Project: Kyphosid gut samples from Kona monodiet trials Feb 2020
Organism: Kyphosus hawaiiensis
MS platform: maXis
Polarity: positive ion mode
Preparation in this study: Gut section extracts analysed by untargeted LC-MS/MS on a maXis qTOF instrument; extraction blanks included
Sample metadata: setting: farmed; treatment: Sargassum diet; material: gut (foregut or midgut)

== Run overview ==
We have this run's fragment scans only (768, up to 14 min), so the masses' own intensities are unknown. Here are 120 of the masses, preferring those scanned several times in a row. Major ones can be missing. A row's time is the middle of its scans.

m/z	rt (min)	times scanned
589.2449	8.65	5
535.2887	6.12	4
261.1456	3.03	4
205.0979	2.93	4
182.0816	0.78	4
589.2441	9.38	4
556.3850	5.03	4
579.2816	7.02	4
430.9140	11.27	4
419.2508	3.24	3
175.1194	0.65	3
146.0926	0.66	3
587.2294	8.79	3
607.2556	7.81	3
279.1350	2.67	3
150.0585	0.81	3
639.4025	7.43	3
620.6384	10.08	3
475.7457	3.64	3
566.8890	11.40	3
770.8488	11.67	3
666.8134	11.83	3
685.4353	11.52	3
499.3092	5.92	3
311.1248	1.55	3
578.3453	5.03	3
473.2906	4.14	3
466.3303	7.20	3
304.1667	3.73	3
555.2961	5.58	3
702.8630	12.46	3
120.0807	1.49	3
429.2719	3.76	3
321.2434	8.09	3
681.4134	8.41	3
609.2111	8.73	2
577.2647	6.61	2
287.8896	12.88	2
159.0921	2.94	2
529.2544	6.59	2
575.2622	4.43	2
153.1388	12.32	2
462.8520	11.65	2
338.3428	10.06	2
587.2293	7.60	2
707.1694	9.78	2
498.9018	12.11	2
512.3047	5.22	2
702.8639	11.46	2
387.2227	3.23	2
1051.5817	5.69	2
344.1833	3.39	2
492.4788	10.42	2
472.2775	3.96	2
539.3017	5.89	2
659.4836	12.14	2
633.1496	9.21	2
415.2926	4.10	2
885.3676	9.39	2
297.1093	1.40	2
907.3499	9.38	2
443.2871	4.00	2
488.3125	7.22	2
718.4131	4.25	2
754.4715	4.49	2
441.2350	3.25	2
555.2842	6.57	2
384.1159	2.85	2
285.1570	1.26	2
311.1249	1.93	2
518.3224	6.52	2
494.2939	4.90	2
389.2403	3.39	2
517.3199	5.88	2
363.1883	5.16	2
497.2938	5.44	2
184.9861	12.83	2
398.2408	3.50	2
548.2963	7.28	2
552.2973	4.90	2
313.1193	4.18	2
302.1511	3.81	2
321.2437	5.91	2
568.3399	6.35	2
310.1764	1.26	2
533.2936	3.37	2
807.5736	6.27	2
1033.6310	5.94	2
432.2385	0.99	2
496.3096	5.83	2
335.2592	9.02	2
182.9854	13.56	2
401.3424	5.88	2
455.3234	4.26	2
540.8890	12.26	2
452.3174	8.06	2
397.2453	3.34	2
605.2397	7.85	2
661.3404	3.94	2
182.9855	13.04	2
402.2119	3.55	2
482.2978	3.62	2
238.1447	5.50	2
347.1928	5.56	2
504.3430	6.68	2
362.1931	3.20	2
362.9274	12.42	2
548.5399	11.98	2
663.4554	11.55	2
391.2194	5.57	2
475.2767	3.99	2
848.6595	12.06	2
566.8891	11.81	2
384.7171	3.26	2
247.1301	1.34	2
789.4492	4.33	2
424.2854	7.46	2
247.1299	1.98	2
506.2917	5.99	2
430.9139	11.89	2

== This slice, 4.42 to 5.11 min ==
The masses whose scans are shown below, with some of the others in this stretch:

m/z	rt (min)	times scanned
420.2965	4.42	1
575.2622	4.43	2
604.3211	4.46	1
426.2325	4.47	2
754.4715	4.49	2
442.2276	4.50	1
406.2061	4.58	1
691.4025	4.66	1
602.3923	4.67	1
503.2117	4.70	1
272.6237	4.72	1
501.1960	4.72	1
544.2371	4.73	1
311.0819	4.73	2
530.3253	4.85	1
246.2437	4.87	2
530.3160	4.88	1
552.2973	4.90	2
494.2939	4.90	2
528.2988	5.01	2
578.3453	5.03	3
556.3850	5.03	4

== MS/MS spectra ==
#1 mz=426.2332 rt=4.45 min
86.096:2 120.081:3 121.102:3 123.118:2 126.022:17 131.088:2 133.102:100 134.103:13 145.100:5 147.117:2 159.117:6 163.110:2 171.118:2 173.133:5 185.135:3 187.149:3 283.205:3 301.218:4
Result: Fragments with one fitting formula: 173.133 C13H17+, 159.117 C12H15+, 133.102 C10H13+.

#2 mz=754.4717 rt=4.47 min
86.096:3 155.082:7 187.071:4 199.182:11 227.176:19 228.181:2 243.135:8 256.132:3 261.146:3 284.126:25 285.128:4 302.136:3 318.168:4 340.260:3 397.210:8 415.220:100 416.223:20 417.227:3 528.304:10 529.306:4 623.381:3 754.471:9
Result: Best ion formula, uncertain: C36H64N7O10+.
Assigned peaks:
  m/z 155.082 C7H11N2O2+
  m/z 199.182 C11H23N2O+
  m/z 227.176 C12H23N2O2+
  m/z 243.135 C12H15N6+
  m/z 415.220 C18H31N4O7+
  m/z 528.304 C24H42N5O8+
  m/z 754.471 precursor

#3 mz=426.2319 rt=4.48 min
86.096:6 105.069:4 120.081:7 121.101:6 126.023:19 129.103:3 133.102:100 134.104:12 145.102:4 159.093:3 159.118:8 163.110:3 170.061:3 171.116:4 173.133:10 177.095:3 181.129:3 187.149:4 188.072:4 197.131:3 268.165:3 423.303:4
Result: Fragments with one fitting formula: 173.133 C13H17+, 133.102 C10H13+, 121.101 C9H13+, 120.081 C8H10N+, 86.096 C5H12N+.

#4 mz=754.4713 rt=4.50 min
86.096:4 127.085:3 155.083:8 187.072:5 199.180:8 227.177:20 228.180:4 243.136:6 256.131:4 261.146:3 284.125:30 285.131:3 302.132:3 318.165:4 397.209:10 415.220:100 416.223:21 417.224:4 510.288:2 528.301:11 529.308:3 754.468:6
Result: Best ion formula, uncertain: C36H64N7O10+.
Assigned peaks:
  m/z 199.180 C11H23N2O+
  m/z 243.136 C12H15N6+
  m/z 754.468 precursor

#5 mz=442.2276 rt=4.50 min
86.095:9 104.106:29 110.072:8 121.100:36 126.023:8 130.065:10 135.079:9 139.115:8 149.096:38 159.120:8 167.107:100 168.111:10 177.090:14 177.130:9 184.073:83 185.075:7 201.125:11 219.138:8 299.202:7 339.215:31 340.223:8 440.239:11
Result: Fragments with one fitting formula: 130.065 C9H8N+, 104.106 C5H14NO+. Possible markers: 104.106 (choline).

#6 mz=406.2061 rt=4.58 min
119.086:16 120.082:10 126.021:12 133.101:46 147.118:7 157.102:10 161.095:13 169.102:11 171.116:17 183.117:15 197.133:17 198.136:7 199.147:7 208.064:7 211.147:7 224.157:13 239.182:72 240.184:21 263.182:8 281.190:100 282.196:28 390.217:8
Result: Fragments with one fitting formula: 157.102 C12H13+, 133.101 C10H13+, 120.082 C8H10N+, 119.086 C9H11+.

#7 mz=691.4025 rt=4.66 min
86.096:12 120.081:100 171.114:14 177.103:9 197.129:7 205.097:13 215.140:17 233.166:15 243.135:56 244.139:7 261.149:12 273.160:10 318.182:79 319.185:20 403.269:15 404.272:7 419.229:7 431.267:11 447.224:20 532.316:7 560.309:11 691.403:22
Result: Tentatively CCC(C)C(N)C(=O)NCC(=O)NC(Cc1ccccc1)C(=O)NC(C(=O)NC(C(=O)NC(CCC(=O)O)C(=O)O)C(C)CC)C(C)CC or a related isomer (C34H54N6O9, [M+H]+).
Assigned peaks:
  m/z 86.096 C5H12N+
  m/z 120.081 C8H10N+
  m/z 177.103 C10H13N2O+
  m/z 197.129 C10H17N2O2+
  m/z 205.097 C11H13N2O2+
  m/z 215.140 C13H17N3+•
  m/z 233.166 C14H21N2O+
  m/z 261.149 C16H21O3+
  m/z 273.160 C16H21N2O2+
  m/z 318.182 C17H24N3O3+
  m/z 431.267 C23H35N4O4+
  m/z 447.224 C22H31N4O6+
  m/z 691.403 precursor

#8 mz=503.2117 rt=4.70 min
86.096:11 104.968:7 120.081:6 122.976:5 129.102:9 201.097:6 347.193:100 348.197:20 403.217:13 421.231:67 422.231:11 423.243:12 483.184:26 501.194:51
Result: Mass differences fit HPO3 to 423.243. Fragments with one fitting formula: 120.081 C8H10N+, 86.096 C5H12N+.

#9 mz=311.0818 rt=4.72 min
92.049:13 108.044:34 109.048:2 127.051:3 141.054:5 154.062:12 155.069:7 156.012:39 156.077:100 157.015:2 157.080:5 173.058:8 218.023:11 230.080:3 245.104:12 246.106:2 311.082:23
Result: [M+H]+ of C12H14N4O4S, probably Sulfadimethoxine, COc1cc(NS(=O)(=O)c2ccc(N)cc2)nc(OC)n1. Likely class: Benzene and substituted derivatives.
Chance of each structure for C12H14N4O4S [M+H]+:
  79% Sulfadimethoxine, COc1cc(NS(=O)(=O)c2ccc(N)cc2)nc(OC)n1
  9% sulphamoprine, COc1cc(OC)nc(NS(=O)(=O)c2ccc(N)cc2)n1
  5% Sulfadoxine, COc1ncnc(NS(=O)(=O)c2ccc(N)cc2)c1OC
  7% something else
Assigned peaks:
  m/z 92.049 C6H6N+ from *c1ccc(N)cc1
  m/z 108.044 C6H6NO+
  m/z 141.054 C7H9O3+
  m/z 154.062 C6H8N3O2+ from *Nc1cc(OC)nc(OC)n1
  m/z 156.012 C6H6NO2S+ from *S(=O)(=O)c1ccc(N)cc1
  m/z 156.077 C6H10N3O2+ from *Nc1cc(OC)nc(OC)n1
  m/z 218.023 C6H8N3O4S+ from *S(=O)(=O)Nc1cc(OC)nc(OC)n1
  m/z 245.104 C12H13N4O2+ loss of H2O2S
  m/z 311.082 precursor

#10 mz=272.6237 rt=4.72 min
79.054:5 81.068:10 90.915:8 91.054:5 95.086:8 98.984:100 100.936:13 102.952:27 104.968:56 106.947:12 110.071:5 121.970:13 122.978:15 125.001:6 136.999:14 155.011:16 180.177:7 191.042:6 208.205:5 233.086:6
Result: Reads as inorganic or metal-containing ion.

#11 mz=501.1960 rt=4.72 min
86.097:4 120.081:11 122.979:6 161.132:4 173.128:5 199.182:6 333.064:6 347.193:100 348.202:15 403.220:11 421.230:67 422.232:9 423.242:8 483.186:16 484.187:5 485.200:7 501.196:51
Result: Mass differences fit HPO3 to 421.230. Fragments with one fitting formula: 120.081 C8H10N+.

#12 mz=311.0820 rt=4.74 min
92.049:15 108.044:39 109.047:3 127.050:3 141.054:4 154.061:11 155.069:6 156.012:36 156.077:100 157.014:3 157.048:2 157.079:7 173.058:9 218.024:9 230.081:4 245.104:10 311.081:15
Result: [M+H]+ of C12H14N4O4S, probably Sulfadimethoxine, COc1cc(NS(=O)(=O)c2ccc(N)cc2)nc(OC)n1. Likely class: Benzene and substituted derivatives.
Chance of each structure for C12H14N4O4S [M+H]+:
  79% Sulfadimethoxine, COc1cc(NS(=O)(=O)c2ccc(N)cc2)nc(OC)n1
  9% sulphamoprine, COc1cc(OC)nc(NS(=O)(=O)c2ccc(N)cc2)n1
  5% Sulfadoxine, COc1ncnc(NS(=O)(=O)c2ccc(N)cc2)c1OC
  7% something else
Assigned peaks:
  m/z 92.049 C6H6N+ from *c1ccc(N)cc1
  m/z 108.044 C6H6NO+
  m/z 141.054 C7H9O3+
  m/z 154.061 C6H8N3O2+ from *Nc1cc(OC)nc(OC)n1
  m/z 156.012 C6H6NO2S+ from *S(=O)(=O)c1ccc(N)cc1
  m/z 156.077 C6H10N3O2+ from *Nc1cc(OC)nc(OC)n1
  m/z 218.024 C6H8N3O4S+ from *S(=O)(=O)Nc1cc(OC)nc(OC)n1
  m/z 245.104 C12H13N4O2+ loss of H2O2S
  m/z 311.081 precursor

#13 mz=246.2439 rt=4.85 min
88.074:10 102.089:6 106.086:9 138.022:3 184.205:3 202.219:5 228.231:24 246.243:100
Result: Best ion formula, uncertain: C14H32NO2+. This scan alone may not settle the call.
Assigned peaks:
  m/z 228.231 C14H30NO+ loss of H2O
  m/z 246.243 precursor

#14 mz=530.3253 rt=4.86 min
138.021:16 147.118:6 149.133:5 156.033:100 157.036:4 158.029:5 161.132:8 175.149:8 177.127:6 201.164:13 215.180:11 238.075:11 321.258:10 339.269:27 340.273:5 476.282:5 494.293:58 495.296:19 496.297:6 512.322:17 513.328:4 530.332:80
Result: Fragments with one fitting formula: 161.132 C12H17+, 149.133 C11H17+, 147.118 C11H15+.

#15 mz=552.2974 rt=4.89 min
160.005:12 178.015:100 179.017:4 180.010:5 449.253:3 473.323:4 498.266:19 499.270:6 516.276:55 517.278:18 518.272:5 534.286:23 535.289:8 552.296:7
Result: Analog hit: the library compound | CC(CCC(=O)NC(CCS(=O)(=O)O)C(=O)O)C1CCC2C3C(O)CC4CC(O)CCC4(C)C3CCC12C | [M+Na]+ | delta -27.9949 | -CO. That gives C27H47NO7S ([M+Na]+). The link is tentative.
Assigned peaks:
  m/z 160.005 C3H7NNaO3S+
  m/z 178.015 C3H9NNaO4S+
  m/z 180.010 C6H7NNaO2S+
  m/z 534.286 C27H45NNaO6S+ loss of H2O
  m/z 552.296 precursor

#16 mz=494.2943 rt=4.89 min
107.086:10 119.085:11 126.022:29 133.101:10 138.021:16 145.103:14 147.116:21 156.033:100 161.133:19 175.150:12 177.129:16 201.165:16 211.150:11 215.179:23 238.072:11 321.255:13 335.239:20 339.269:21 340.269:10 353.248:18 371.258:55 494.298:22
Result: The ion is C27H44NO5S+. Likely class: Steroids and steroid derivatives.
Assigned peaks:
  m/z 107.086 C8H11+
  m/z 119.085 C9H11+
  m/z 126.022 C2H8NO3S+
  m/z 133.101 C10H13+
  m/z 138.021 C3H8NO3S+
  m/z 147.116 C11H15+
  m/z 156.033 C3H10NO4S+
  m/z 161.133 C12H17+
  m/z 211.150 C13H23S+
  m/z 215.179 C16H23+
  m/z 238.072 C11H12NO5+
  m/z 339.269 C24H35O+
  m/z 353.248 C24H33O2+
  m/z 371.258 C24H35O3+
  m/z 494.298 precursor

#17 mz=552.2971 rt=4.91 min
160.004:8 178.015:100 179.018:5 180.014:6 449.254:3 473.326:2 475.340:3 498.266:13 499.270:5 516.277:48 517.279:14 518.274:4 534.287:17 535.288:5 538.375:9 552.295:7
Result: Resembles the [M+Na]+ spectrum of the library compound (CC(CCC(=O)NC(CCS(=O)(=O)O)C(=O)O)C1CCC2C3C(O)CC4CC(O)CCC4(C)C3CCC12C, m/z 580.2915); the precursor differs by -CO. So [M+Na]+ of C27H47NO7S. The formula is firmer than the structure.
Assigned peaks:
  m/z 178.015 C3H9NNaO4S+
  m/z 180.014 C4H6NO7+
  m/z 534.287 C27H45NNaO6S+ loss of H2O
  m/z 552.295 precursor

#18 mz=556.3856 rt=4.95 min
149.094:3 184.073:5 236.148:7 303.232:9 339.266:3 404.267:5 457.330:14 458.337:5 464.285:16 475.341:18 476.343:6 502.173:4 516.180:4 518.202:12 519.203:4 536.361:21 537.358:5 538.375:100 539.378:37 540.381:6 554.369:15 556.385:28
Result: Formula only (level 4): C30H53NO8, [M+H]+.
Assigned peaks:
  m/z 236.148 C10H22NO5+
  m/z 303.232 C20H31O2+
  m/z 457.330 C29H45O4+
  m/z 475.341 C29H47O5+
  m/z 538.375 C30H52NO7+ loss of H2O
  m/z 556.385 precursor

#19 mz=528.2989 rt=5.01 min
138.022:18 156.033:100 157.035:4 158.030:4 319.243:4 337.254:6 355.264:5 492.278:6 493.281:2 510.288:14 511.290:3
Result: Likely formula C27H45NO7S ([M+H]+, ion C27H46NO7S+). Likely class: Steroids and steroid derivatives.
Chance of each structure for C27H45NO7S [M+H]+:
  20% CC(CCC(=O)NC(CO)CS(=O)(=O)O)C1CCC2C3C(=O)CC4CC(O)CCC4(C)C3CCC12C (in silico)
  80% something else
Assigned peaks:
  m/z 138.022 C3H8NO3S+
  m/z 156.033 C3H10NO4S+
  m/z 158.030 C2H8NO7+
  m/z 337.254 C24H33O+
  m/z 492.278 C27H42NO5S+ loss of 2 H2O
  m/z 510.288 C27H44NO6S+ loss of H2O

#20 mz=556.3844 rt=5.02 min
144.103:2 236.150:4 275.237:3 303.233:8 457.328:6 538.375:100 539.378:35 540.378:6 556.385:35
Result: Best ion formula, uncertain: C30H54NO8+.
Assigned peaks:
  m/z 303.233 C20H31O2+
  m/z 457.328 C29H45O4+
  m/z 538.375 C30H52NO7+ loss of H2O
  m/z 556.385 precursor

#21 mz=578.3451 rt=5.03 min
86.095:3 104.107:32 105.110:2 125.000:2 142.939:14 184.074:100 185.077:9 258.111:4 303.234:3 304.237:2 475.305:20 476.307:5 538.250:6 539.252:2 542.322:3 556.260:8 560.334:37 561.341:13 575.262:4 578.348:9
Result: Likely formula C28H52NO9P ([M+H]+, ion C28H53NO9P+). Likely class: Glycerophospholipids.
Assigned peaks:
  m/z 104.107 C5H14NO+
  m/z 184.074 C5H15NO4P+
  m/z 560.334 C28H51NO8P+ loss of H2O
  m/z 561.341 C28H52NO8P+•
  m/z 578.348 precursor

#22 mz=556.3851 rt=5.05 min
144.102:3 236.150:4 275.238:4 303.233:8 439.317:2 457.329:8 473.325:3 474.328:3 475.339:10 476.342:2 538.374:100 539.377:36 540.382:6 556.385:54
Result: Best ion formula, uncertain: C30H54NO8+.
Assigned peaks:
  m/z 236.150 C10H22NO5+
  m/z 275.238 C19H31O+
  m/z 303.233 C20H31O2+
  m/z 457.329 C29H45O4+
  m/z 475.339 C29H47O5+
  m/z 538.374 C30H52NO7+ loss of H2O
  m/z 556.385 precursor

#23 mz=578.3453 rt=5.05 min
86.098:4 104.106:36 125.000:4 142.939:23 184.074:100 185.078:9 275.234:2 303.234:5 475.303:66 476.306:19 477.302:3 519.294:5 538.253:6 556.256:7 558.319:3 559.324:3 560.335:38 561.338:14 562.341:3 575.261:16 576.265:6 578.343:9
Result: Likely formula C28H52NO9P ([M+H]+, ion C28H53NO9P+). Likely class: Glycerophospholipids.
Assigned peaks:
  m/z 104.106 C5H14NO+
  m/z 184.074 C5H15NO4P+
  m/z 303.234 C20H31O2+
  m/z 560.335 C28H51NO8P+ loss of H2O
  m/z 578.343 precursor

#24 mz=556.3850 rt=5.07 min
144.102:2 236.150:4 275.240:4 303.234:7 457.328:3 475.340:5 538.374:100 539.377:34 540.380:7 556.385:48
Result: Best ion formula, uncertain: C30H54NO8+.
Assigned peaks:
  m/z 236.150 C10H22NO5+
  m/z 475.340 C29H47O5+
  m/z 538.374 C30H52NO7+ loss of H2O
  m/z 556.385 precursor

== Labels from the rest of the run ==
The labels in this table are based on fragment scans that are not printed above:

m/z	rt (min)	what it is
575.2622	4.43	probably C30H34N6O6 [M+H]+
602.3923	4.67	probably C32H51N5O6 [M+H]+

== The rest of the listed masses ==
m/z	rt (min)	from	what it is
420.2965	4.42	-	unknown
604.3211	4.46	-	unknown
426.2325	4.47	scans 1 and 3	unknown
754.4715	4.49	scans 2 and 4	tentatively C36H64N7O10+
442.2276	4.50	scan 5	unknown
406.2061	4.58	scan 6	unknown
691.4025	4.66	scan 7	tentatively CCC(C)C(N)C(=O)NCC(=O)NC(Cc1ccccc1)C(=O)NC(C(=O)NC(C(=O)NC(CCC(=O)O)C(=O)O)C(C)CC)C(C)CC or an isomer, C34H54N6O9 [M+H]+
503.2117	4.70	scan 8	unknown
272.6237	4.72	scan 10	probably an inorganic or metal-containing ion
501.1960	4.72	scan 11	unknown
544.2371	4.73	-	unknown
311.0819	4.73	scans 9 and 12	likely Sulfadimethoxine, C12H14N4O4S [M+H]+, often an added standard
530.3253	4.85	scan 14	unknown
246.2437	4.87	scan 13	tentatively C14H32NO2+
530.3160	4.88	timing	probably [M+H]+ of the molecule that gives 552.2973 (C27H47NO7S)
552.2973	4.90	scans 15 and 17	probably C27H47NO7S [M+Na]+
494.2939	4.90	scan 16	C27H44NO5S+
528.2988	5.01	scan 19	probably C27H45NO7S [M+H]+
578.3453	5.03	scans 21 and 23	probably C28H52NO9P [M+H]+
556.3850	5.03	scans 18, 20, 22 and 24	probably C30H53NO8 [M+H]+

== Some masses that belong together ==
- At 4.90 min, 2 masses probably come from one molecule, C27H47NO7S: 552.2973 [M+Na]+ and 530.3160 [M+H]+.